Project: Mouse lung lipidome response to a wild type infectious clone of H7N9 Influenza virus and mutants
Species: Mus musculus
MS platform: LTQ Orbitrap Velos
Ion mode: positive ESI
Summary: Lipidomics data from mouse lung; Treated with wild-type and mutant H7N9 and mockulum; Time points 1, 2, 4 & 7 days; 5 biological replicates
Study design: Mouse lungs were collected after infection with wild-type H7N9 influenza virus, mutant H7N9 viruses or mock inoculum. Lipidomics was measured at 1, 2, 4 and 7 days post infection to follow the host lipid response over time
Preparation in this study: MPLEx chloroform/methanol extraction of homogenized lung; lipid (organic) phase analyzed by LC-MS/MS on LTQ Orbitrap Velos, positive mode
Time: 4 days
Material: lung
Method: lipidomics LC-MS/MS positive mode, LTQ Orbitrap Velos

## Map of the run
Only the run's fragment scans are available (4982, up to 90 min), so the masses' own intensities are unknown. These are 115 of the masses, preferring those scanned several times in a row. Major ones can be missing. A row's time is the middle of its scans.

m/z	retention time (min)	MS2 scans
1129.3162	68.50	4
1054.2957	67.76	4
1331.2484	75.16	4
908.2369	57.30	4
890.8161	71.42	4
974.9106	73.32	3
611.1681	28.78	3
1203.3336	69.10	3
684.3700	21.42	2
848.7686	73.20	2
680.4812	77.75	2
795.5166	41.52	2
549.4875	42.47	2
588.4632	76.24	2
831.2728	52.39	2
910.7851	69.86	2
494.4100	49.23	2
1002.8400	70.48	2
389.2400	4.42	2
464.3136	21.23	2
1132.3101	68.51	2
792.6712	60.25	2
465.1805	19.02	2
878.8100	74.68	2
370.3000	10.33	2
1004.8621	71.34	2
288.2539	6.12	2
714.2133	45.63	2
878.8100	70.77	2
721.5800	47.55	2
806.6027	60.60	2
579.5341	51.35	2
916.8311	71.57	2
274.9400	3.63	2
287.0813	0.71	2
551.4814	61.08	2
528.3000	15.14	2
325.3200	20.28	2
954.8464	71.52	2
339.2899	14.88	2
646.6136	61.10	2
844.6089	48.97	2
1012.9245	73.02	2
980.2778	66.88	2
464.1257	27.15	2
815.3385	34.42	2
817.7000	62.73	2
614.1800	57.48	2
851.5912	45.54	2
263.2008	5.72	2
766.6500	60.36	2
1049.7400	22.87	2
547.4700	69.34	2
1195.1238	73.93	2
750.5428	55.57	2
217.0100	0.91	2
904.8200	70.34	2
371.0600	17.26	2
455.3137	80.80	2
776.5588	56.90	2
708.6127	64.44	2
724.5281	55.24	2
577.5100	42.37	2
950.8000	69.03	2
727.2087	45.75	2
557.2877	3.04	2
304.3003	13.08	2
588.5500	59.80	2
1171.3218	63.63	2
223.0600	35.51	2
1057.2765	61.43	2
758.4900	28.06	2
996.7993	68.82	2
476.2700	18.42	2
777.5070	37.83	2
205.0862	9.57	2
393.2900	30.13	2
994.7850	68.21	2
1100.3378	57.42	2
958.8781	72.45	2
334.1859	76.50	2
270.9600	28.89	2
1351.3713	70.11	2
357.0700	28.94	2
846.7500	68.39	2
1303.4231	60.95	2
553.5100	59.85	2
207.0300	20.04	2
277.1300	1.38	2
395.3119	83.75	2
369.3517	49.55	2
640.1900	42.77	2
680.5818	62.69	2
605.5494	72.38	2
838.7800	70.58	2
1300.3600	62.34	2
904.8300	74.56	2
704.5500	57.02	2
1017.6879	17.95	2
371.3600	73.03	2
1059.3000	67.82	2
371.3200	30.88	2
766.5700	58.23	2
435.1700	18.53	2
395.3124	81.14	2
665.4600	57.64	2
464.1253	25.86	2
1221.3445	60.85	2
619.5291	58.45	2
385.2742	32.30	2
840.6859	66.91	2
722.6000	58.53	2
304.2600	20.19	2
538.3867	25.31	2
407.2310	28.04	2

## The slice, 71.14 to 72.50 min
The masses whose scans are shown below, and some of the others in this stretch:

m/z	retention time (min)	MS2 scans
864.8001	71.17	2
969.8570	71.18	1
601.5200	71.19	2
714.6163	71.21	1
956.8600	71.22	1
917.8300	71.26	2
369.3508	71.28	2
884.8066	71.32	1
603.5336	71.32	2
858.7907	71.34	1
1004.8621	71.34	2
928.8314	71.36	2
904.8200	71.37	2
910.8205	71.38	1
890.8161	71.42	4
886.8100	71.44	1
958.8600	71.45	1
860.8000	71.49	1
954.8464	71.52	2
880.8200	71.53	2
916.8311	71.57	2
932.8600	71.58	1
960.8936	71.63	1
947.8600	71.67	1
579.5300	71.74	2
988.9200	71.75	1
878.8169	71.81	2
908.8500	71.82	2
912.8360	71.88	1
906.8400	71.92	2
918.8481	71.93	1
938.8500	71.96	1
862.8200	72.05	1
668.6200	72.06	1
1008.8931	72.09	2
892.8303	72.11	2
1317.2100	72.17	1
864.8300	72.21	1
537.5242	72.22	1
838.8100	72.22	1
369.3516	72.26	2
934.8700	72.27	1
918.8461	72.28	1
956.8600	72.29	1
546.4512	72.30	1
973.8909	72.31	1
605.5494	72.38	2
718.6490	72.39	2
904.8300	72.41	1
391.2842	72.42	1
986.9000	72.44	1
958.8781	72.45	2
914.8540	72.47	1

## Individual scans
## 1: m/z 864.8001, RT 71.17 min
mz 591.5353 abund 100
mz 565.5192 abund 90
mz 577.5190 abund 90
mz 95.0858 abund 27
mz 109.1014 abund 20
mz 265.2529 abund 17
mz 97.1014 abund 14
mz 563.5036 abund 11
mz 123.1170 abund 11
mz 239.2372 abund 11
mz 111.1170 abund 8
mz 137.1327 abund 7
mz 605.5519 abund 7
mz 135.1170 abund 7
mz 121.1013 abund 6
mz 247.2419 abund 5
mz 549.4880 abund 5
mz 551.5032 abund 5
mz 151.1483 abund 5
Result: [M+NH4]+ of TG 51:1, C54H102O6 (rule-based lipid annotation).
Peak assignments:
95.0858 = C7H11+
97.1014 = C7H13+
109.1014 = C8H13+
111.1170 = C8H15+
121.1013 = C9H13+
123.1170 = C9H15+
135.1170 = C10H15+
137.1327 = C10H17+
151.1483 = C11H19+
239.2372 = C16H31O+
247.2419 = C18H31+
265.2529 = C18H33O+
549.4880 = C35H65O4+
551.5032 = C35H67O4+
563.5036 = C36H67O4+
565.5192 = C36H69O4+
577.5190 = C37H69O4+
591.5353 = C38H71O4+
605.5519 = C39H73O4+

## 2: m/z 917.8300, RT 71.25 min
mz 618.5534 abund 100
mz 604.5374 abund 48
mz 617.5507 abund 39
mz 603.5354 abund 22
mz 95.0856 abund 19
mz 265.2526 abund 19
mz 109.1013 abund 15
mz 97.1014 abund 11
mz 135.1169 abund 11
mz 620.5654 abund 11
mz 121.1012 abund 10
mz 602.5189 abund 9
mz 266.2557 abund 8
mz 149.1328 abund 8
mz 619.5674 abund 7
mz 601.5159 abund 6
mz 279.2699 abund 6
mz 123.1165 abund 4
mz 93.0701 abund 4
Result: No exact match. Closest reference: TG 53:3 ([M+NH4]+ 888.8015), shifted by +29.0265 (+CH3N). Likely C57H105NO6, observed as [M+NH4]+. Treat the relationship as a lead only.
Peak assignments:
93.0701 = C7H9+
95.0856 = C7H11+
97.1014 = C7H13+
109.1013 = C8H13+
121.1012 = C9H13+
123.1165 = C9H15+
135.1169 = C10H15+
149.1328 = C11H17+
265.2526 = C18H33O+
279.2699 = C19H35O+
601.5159 = C34H69N2O6+
603.5354 = C39H71O4+
617.5507 = C40H73O4+

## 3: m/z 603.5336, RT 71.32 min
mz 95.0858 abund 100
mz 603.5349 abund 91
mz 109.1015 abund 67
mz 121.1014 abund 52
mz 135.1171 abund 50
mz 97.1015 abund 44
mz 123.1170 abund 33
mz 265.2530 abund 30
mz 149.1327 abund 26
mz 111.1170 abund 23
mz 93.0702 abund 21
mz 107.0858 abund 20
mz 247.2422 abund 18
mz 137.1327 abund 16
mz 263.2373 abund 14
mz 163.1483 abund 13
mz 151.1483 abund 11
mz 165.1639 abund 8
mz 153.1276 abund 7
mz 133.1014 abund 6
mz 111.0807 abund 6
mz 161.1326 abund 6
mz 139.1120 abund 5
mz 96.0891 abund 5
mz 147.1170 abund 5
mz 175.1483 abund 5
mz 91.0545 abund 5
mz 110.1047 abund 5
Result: The ion is C39H71O4+. Likely class: Glycerolipids.
Peak assignments:
91.0545 = C7H7+
93.0702 = C7H9+
95.0858 = C7H11+
97.1015 = C7H13+
107.0858 = C8H11+
109.1015 = C8H13+
111.0807 = C7H11O+
111.1170 = C8H15+
121.1014 = C9H13+
123.1170 = C9H15+
133.1014 = C10H13+
135.1171 = C10H15+
137.1327 = C10H17+
139.1120 = C9H15O+
147.1170 = C11H15+
149.1327 = C11H17+
151.1483 = C11H19+
153.1276 = C10H17O+
161.1326 = C12H17+
163.1483 = C12H19+
165.1639 = C12H21+
175.1483 = C13H19+
247.2422 = C18H31+
263.2373 = C18H31O+
265.2530 = C18H33O+
603.5349 = precursor

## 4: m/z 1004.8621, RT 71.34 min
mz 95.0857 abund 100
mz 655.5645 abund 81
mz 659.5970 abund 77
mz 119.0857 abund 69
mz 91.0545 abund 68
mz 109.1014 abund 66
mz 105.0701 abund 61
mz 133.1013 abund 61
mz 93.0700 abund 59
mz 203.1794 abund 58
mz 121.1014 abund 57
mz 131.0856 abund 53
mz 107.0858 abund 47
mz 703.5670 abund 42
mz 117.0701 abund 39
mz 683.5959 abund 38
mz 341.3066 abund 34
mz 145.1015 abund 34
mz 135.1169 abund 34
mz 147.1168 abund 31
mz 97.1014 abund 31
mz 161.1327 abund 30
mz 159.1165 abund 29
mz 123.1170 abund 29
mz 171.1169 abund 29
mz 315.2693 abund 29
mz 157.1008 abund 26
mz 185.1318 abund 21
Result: Lipid: TG 62:8 (C65H110O6, [M+NH4]+). Sum composition; the individual chains are not resolved.
Peak assignments:
91.0545 = C7H7+
93.0700 = C7H9+
95.0857 = C7H11+
97.1014 = C7H13+
105.0701 = C8H9+
107.0858 = C8H11+
109.1014 = C8H13+
117.0701 = C9H9+
119.0857 = C9H11+
121.1014 = C9H13+
123.1170 = C9H15+
131.0856 = C10H11+
133.1013 = C10H13+
135.1169 = C10H15+
145.1015 = C11H13+
147.1168 = C11H15+
157.1008 = C12H13+
159.1165 = C12H15+
161.1327 = C12H17+
171.1169 = C13H15+
185.1318 = C14H17+
203.1794 = C15H23+
315.2693 = C22H35O+
341.3066 = C21H41O3+
655.5645 = C43H75O4+
659.5970 = C43H79O4+
683.5959 = C45H79O4+
703.5670 = C47H75O4+

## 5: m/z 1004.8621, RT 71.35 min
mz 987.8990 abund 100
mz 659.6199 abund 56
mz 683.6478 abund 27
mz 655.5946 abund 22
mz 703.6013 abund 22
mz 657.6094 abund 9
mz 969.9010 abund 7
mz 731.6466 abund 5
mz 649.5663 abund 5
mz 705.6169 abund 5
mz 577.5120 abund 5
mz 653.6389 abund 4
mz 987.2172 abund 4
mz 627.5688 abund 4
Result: Tentative composition C65H114NO6+.

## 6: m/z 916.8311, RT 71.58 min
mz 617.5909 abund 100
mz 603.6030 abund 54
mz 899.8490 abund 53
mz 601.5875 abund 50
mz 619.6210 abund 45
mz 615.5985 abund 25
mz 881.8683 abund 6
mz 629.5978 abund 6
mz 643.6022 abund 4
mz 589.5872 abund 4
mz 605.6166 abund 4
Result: Tentative composition C58H110NO6+.

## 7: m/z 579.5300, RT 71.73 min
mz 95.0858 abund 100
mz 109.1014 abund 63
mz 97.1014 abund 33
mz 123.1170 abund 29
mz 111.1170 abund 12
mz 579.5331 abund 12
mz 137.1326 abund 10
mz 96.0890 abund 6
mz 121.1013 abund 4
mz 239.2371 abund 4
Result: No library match. No confident formula. Small ions: 137.1326 C10H17+, 123.1170 C9H15+, 111.1170 C8H15+, 109.1014 C8H13+, 97.1014 C7H13+, 95.0858 C7H11+.

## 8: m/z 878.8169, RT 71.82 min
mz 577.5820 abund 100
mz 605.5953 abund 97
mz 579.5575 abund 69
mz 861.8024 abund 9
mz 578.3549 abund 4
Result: Tentative composition C55H108NO6+. A better scan would help confirm this.

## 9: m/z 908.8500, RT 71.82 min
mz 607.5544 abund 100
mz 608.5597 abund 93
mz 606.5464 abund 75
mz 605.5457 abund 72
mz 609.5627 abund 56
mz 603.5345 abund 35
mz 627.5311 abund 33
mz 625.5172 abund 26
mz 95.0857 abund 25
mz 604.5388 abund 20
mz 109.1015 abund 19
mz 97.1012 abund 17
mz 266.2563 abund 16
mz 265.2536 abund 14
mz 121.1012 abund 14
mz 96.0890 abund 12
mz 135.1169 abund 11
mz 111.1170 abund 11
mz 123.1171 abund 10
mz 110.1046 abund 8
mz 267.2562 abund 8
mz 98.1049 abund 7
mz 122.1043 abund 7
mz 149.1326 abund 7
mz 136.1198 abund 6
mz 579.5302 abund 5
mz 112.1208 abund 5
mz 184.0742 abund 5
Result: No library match. No confident formula. Small ions: 149.1326 C11H17+, 135.1169 C10H15+, 123.1171 C9H15+, 121.1012 C9H13+, 111.1170 C8H15+, 109.1015 C8H13+, 97.1012 C7H13+, 95.0857 C7H11+.

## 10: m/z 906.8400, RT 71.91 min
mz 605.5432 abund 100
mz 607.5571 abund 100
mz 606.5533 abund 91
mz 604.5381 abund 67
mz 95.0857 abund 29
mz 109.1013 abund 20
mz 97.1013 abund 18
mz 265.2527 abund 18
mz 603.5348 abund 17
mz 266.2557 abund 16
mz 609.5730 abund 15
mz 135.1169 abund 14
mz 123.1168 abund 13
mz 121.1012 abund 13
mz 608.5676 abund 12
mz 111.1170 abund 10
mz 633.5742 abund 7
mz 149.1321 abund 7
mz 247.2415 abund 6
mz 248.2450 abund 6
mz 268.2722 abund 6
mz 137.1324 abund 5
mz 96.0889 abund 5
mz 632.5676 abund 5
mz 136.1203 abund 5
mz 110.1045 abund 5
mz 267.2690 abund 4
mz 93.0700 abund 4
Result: Tentative composition C57H110NO6+. The selected precursor is its M+2 isotope peak.

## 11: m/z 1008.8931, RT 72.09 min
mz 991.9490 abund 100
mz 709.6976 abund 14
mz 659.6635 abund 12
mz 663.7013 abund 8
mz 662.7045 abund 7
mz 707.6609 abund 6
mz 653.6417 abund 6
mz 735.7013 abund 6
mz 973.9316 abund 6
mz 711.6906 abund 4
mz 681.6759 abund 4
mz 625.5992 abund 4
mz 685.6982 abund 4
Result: Tentative composition C65H118NO6+. Much of the strong signal is not assigned to this ion.

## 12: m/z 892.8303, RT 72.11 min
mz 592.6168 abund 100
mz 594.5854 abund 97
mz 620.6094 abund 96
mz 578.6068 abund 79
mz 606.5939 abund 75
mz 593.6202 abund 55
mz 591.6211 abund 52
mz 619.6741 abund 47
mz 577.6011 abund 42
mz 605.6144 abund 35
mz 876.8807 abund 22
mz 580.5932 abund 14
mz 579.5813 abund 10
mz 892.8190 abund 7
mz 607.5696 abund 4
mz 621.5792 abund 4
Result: The ion is C56H110NO6+. A better scan would help confirm this.
Peak assignments:
594.5854 = C38H76NO3+
607.5696 = C39H75O4+
619.6741 = C43H87O+

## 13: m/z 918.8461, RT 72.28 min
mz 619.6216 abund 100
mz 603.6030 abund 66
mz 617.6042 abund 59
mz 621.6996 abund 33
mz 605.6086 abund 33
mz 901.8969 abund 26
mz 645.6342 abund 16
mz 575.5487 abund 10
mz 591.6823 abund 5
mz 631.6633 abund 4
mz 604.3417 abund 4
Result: Tentative composition C58H112NO6+. A better scan would help confirm this.

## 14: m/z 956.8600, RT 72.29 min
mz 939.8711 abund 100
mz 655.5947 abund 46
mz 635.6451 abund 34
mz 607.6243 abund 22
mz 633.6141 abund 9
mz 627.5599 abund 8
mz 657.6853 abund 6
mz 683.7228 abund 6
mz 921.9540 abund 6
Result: Tentative composition C61H114NO6+. A better scan would help confirm this.

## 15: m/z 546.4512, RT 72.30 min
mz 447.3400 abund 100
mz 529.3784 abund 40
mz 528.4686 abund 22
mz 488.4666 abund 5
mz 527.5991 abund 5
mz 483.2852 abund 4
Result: Tentative composition C34H60NO4+. Much of the strong signal is not assigned to this ion.

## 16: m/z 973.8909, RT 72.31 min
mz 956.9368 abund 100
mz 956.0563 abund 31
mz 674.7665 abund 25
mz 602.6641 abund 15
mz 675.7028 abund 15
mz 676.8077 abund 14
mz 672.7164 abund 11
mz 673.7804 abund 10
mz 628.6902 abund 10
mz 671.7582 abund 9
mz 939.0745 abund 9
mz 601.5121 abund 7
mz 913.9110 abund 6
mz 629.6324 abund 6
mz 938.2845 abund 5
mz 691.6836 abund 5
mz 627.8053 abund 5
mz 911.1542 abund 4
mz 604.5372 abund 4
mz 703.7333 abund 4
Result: Tentative composition C61H117N2O6+. This ion alone may not settle the call.

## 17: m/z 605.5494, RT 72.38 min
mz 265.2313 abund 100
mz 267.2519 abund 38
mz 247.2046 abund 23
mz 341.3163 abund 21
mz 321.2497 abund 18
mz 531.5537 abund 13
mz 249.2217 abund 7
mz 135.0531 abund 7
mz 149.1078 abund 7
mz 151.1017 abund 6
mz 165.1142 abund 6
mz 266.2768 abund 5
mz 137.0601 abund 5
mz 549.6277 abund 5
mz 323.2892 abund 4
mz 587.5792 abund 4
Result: The ion is C39H73O4+. A better scan would help confirm this.

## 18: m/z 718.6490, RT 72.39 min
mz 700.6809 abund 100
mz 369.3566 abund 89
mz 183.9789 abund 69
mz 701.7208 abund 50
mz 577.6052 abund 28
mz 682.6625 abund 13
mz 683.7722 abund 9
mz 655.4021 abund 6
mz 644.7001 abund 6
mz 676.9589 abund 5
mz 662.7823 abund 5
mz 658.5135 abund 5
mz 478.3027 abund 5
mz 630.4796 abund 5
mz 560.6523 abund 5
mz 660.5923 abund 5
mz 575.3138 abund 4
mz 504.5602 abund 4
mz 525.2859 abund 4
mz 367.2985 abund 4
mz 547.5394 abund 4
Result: Tentative composition C49H84NO2+.

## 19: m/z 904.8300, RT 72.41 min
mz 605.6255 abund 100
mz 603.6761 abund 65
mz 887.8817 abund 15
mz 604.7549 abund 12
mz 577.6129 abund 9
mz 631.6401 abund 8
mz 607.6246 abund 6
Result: Tentative composition C57H110NO6+. A better scan would help confirm this.
Peak assignments:
605.6255 = C41H81O2+
631.6401 = C43H83O2+

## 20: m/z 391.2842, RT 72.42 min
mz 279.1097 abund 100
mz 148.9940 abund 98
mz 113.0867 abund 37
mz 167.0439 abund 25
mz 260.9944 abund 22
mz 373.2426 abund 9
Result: Tentative composition C24H39O4+. A better scan would help confirm this. Much of the strong signal is not assigned to this ion.

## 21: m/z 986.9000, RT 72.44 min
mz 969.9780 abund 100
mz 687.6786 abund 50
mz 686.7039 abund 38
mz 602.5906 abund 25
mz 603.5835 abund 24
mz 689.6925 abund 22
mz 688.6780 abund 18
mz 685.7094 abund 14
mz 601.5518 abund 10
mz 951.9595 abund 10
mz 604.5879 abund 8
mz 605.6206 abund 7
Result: The ion is C63H118NO6+. The selected precursor is its M+2 isotope peak.

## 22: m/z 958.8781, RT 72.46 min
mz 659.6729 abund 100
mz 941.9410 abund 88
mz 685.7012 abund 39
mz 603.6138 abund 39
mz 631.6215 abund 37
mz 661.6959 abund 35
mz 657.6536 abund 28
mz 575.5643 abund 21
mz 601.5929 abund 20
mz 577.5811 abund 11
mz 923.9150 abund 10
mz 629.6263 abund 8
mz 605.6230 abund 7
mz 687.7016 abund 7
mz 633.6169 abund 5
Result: Tentative composition C61H116NO6+.

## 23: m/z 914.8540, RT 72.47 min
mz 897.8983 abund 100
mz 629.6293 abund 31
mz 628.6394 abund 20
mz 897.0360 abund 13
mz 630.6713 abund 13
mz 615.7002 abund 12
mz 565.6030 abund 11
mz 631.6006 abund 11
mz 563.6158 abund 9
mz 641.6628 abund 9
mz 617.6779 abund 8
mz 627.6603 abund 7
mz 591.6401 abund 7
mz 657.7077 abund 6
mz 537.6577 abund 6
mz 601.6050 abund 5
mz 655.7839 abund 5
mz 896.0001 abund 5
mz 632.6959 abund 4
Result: Tentative composition C59H112NO5+. A better scan would help confirm this.

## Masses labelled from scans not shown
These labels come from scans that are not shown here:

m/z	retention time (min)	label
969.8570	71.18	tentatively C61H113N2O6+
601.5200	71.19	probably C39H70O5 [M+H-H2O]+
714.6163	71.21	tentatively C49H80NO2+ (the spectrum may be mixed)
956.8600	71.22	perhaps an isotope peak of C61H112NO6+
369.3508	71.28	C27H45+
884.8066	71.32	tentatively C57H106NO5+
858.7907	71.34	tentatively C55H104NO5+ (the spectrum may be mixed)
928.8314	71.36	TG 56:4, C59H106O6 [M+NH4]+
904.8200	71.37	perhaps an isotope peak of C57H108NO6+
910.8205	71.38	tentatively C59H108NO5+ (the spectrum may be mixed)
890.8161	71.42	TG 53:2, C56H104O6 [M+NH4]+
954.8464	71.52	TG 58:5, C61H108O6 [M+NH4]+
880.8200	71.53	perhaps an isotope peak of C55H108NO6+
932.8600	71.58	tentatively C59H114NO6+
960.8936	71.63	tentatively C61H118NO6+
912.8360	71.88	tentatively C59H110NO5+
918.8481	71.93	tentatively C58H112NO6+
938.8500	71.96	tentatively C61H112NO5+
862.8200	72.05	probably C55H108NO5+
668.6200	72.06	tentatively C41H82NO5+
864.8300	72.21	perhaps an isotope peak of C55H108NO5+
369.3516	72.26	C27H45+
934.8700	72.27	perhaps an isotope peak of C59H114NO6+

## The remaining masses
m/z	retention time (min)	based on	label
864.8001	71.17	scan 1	TG 51:1, C54H102O6 [M+NH4]+
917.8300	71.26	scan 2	probably C57H105NO6 [M+NH4]+
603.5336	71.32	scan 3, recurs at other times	C39H71O4+ (perhaps background, or a peak's tail)
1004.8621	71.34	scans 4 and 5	TG 62:8, C65H110O6 [M+NH4]+
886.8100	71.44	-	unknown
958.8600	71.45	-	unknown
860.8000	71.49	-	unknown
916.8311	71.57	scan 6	tentatively C58H110NO6+
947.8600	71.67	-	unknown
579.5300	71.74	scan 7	unknown
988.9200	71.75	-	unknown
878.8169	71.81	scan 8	tentatively C55H108NO6+
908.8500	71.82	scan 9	unknown
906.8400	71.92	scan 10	perhaps an isotope peak of C57H110NO6+
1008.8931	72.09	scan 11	tentatively C65H118NO6+ (the spectrum may be mixed)
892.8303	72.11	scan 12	probably C56H110NO6+
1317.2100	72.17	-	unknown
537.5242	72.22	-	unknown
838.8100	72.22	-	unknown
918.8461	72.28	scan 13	tentatively C58H112NO6+
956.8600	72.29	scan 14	tentatively C61H114NO6+
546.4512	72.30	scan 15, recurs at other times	tentatively C34H60NO4+ (the spectrum may be mixed) (perhaps background, or a peak's tail)
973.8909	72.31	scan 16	tentatively C61H117N2O6+
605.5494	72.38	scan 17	probably C39H73O4+
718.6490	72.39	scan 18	tentatively C49H84NO2+
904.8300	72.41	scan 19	tentatively C57H110NO6+
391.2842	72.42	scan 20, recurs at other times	tentatively C24H39O4+ (the spectrum may be mixed) (perhaps background, or a peak's tail)
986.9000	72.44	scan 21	perhaps an isotope peak of C63H118NO6+
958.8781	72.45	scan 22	tentatively C61H116NO6+
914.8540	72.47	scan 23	tentatively C59H112NO5+